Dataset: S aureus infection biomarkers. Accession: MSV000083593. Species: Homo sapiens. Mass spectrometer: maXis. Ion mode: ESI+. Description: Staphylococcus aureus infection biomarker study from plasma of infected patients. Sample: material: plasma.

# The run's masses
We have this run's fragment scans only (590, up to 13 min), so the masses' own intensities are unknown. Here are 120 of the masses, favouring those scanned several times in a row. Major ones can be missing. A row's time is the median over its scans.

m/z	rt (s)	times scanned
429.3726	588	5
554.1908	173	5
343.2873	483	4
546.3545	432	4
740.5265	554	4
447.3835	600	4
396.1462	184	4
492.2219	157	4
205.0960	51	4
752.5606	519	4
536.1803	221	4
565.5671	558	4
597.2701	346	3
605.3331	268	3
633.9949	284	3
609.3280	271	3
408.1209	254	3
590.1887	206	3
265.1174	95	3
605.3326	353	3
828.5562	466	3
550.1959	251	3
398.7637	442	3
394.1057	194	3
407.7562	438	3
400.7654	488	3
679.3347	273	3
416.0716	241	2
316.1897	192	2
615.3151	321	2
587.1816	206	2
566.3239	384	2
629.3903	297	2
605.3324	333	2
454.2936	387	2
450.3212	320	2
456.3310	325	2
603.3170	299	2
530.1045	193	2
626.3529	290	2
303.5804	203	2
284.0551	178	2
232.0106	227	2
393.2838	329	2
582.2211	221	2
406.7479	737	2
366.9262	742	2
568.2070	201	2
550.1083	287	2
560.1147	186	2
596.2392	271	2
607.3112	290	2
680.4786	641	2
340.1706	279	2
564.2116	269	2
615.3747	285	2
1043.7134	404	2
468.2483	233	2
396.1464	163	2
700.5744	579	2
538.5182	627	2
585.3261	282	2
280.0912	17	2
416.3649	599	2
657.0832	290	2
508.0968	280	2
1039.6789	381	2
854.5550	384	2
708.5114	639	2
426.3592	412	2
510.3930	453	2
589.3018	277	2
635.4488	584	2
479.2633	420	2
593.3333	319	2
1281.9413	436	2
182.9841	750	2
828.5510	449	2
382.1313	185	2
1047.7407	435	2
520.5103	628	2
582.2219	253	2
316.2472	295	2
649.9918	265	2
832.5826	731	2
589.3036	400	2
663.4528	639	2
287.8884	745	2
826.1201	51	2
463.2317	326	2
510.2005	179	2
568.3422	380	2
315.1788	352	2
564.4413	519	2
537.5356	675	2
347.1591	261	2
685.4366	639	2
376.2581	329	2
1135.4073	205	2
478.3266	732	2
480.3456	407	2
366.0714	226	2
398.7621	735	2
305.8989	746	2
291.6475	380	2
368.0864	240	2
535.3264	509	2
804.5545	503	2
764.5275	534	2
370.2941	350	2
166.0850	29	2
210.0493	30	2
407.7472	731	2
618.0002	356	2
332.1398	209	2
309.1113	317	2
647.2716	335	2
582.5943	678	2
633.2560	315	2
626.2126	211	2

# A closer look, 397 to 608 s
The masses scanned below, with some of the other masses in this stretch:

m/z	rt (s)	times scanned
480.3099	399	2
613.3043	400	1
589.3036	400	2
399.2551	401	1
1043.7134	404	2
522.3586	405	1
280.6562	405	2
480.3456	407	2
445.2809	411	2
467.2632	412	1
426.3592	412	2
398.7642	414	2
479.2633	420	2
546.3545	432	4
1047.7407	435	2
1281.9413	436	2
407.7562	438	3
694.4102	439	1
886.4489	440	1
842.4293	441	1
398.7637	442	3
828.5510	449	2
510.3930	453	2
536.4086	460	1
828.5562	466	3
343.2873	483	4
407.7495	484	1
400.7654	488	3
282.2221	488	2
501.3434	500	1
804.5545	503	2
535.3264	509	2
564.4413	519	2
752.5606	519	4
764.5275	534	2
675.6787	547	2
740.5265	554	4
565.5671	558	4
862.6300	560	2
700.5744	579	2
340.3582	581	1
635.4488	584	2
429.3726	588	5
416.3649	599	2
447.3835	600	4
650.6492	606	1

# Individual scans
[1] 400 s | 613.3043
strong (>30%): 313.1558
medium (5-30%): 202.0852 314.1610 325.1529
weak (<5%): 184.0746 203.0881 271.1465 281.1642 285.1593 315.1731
Best ion formula, uncertain: C35H41N4O6+. A better scan would help confirm this.
Peak assignments:
- m/z 202.0852 C12H12NO2+
- m/z 315.1731 C23H23O+

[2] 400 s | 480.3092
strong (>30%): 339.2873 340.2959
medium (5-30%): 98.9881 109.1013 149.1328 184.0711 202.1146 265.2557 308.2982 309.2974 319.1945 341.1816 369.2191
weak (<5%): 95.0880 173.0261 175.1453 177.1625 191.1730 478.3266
The ion is C23H47NO7P+. Likely class: Glycerophospholipids. A better scan would help confirm this.
Peak assignments:
- m/z 109.1013 C8H13+
- m/z 149.1328 C11H17+
- m/z 175.1453 C13H19+
- m/z 177.1625 C13H21+
- m/z 184.0711 C5H15NO4P+
- m/z 339.2873 C21H39O3+ loss of C2H8NO4P
- m/z 369.2191 C20H34O4P+

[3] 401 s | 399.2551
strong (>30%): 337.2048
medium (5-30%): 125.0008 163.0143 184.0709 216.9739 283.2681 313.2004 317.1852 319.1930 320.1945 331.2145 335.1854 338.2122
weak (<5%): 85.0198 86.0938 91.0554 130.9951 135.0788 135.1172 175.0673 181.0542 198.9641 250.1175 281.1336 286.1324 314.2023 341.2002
Best ion formula, uncertain: C18H40O7P+. A better scan would help confirm this. Much of the strong signal is not assigned to this ion.

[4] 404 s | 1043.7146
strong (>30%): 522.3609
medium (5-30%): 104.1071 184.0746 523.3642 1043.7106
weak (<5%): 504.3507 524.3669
The ion is C52H105N2O14P2+. Much of the strong signal is not assigned to this ion.

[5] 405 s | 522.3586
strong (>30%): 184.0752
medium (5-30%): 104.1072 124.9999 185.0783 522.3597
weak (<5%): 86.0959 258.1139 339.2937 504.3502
LPC 18:1, C26H52NO7P, [M+H]+ (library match). Class: lysophosphatidylcholine.
Peak assignments:
- m/z 86.0959 C5H12N+
- m/z 104.1072 C5H14NO+
- m/z 124.9999 C2H6O4P+
- m/z 184.0752 C12H10NO+

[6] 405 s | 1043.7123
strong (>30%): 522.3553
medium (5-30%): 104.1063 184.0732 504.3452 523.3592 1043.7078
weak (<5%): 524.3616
Elutes with scan 5, and the two masses fit one molecule, C26H52NO7P, as [M+H]+ there and [2M+H]+ here. So this ion is probably C52H105N2O14P2+.

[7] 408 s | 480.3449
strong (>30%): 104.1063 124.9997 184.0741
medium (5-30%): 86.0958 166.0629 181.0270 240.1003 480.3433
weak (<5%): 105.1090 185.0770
The ion is C24H51NO6P+.

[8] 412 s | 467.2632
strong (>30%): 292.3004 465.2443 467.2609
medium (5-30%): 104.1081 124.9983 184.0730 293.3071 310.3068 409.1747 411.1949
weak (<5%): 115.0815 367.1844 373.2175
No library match. No formula scored well. Mass differences fit C4H8 to 411.1949. Low-mass fragments fit 104.1081 C5H14NO+. Commonly read as 104.1081 (choline), though other structures fit.

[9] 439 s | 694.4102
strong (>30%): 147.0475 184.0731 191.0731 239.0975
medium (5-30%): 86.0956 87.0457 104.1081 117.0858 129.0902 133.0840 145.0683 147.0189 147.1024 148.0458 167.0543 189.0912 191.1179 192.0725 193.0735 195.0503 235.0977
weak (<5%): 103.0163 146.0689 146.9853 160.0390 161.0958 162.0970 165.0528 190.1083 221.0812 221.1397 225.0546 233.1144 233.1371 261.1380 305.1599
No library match. No formula scored well. Low-mass fragments fit 104.1081 C5H14NO+, 86.0956 C5H12N+.

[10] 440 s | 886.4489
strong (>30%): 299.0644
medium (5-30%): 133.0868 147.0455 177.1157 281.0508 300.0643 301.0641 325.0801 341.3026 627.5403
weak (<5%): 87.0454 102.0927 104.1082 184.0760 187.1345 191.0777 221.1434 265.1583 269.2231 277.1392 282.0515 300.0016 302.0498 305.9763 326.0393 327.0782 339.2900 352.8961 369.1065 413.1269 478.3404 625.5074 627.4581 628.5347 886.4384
Reads as siloxane background ion.

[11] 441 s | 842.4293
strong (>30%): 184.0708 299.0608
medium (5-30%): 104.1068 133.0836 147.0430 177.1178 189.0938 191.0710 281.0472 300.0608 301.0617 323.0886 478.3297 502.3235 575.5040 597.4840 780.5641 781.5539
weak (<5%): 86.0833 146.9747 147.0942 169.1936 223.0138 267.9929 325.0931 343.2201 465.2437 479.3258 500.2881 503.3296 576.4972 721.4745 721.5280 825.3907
Reads as siloxane background ion.

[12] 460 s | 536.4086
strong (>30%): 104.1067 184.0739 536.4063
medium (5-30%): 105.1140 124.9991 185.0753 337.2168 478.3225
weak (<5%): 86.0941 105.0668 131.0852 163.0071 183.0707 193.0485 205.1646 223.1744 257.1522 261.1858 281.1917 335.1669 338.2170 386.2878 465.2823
The ion is C28H59NO6P+.

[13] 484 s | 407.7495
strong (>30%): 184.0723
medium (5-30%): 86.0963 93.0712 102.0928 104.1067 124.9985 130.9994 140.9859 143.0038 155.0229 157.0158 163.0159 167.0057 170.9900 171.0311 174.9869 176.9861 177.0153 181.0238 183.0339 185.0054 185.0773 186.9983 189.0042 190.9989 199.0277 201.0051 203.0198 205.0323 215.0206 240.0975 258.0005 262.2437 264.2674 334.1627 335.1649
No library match. No formula scored well. Low-mass fragments fit 104.1067 C5H14NO+, 93.0712 C7H9+, 86.0963 C5H12N+.

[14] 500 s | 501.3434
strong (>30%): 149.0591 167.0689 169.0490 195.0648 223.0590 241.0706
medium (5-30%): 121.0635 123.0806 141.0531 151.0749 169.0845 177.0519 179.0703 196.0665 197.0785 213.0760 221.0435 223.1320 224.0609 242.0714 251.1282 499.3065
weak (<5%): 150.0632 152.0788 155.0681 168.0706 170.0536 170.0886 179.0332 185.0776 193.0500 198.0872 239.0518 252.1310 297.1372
Best ion formula, uncertain: C27H49O8+. Another ion of the same compound would help confirm this.
Peak assignments:
- m/z 121.0635 C8H9O+
- m/z 123.0806 C8H11O+
- m/z 141.0531 C7H9O3+
- m/z 149.0591 C9H9O2+
- m/z 151.0749 C9H11O2+
- m/z 167.0689 C9H11O3+
- m/z 169.0490 C8H9O4+
- m/z 169.0845 C9H13O3+
- m/z 177.0519 C10H9O3+
- m/z 179.0332 C9H7O4+
- m/z 179.0703 C10H11O3+
- m/z 195.0648 C10H11O4+
- m/z 197.0785 C10H13O4+
- m/z 213.0760 C10H13O5+
- m/z 221.0435 C11H9O5+
- m/z 223.0590 C11H11O5+
- m/z 223.1320 C13H19O3+
- m/z 241.0706 C11H13O6+
- m/z 251.1282 C14H19O4+

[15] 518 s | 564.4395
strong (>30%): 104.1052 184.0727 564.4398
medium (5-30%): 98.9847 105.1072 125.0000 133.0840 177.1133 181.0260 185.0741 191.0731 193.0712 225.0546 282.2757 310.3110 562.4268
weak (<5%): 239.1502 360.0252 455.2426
A weak lead: LPC O-22:1, C30H62NO6P, [M+H]+.
Peak assignments:
- m/z 98.9847 H4O4P+
- m/z 104.1052 C5H14NO+
- m/z 125.0000 C2H6O4P+
- m/z 282.2757 C18H36NO+
- m/z 310.3110 C20H40NO+
- m/z 564.4398 C30H63NO6P+ precursor

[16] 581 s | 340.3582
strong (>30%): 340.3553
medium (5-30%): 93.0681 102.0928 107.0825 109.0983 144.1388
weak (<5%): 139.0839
The ion is C22H46NO+. A better scan would help confirm this.

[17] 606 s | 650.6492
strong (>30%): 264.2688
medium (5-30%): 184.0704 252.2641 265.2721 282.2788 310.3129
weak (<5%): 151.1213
A weak lead: Cer 42:1;O2, C42H83NO3, [M+H]+.
Peak assignments:
- m/z 264.2688 C18H34N+
- m/z 282.2788 C18H36NO+

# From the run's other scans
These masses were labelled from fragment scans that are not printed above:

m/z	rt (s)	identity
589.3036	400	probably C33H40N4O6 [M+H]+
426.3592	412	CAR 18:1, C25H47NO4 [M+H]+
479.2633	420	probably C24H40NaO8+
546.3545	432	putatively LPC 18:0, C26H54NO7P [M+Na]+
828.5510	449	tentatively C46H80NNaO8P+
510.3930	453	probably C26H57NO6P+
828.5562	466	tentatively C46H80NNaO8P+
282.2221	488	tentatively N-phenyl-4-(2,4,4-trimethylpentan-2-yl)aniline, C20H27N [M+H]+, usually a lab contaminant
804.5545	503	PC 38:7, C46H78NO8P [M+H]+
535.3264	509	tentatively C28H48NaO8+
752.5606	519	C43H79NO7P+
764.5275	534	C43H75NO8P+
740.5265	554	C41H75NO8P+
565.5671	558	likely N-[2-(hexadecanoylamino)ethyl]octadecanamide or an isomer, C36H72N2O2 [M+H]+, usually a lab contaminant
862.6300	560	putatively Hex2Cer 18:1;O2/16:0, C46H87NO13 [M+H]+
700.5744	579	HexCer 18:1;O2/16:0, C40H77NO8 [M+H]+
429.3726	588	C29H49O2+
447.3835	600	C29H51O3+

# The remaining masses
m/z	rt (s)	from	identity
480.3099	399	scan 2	probably C23H47NO7P+
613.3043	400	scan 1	tentatively C35H41N4O6+
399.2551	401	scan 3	tentatively C18H40O7P+ (the spectrum may be mixed)
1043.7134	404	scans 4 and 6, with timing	probably [2M+H]+ of the molecule that gives 522.3586 (putatively LPC 18:1)
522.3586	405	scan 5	putatively LPC 18:1, C26H52NO7P [M+H]+
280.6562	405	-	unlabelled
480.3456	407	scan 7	probably C24H51NO6P+
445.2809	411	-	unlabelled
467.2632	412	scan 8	unlabelled
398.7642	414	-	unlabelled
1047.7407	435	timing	probably [2M+H]+ of the molecule that gives 546.3545 (putatively LPC 18:0)
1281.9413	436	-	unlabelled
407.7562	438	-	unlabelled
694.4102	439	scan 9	unlabelled
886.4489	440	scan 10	probably a siloxane background ion
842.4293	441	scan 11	probably a siloxane background ion
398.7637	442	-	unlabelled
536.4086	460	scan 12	probably C28H59NO6P+
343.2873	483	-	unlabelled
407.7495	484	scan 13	unlabelled
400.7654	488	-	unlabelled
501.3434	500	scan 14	tentatively C27H49O8+
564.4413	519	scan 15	tentatively LPC O-22:1, C30H62NO6P [M+H]+
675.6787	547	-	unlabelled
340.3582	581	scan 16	probably C22H46NO+
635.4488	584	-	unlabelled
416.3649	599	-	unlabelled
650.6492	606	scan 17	tentatively Cer 42:1;O2, C42H83NO3 [M+H]+

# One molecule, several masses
- At 405 s, 2 masses probably come from one molecule, putatively LPC 18:1 (C26H52NO7P): 522.3586 [M+H]+ and 1043.7134 [2M+H]+.
- At 432 s, 2 masses probably come from one molecule, putatively LPC 18:0 (C26H54NO7P): 546.3545 [M+Na]+ and 1047.7407 [2M+H]+.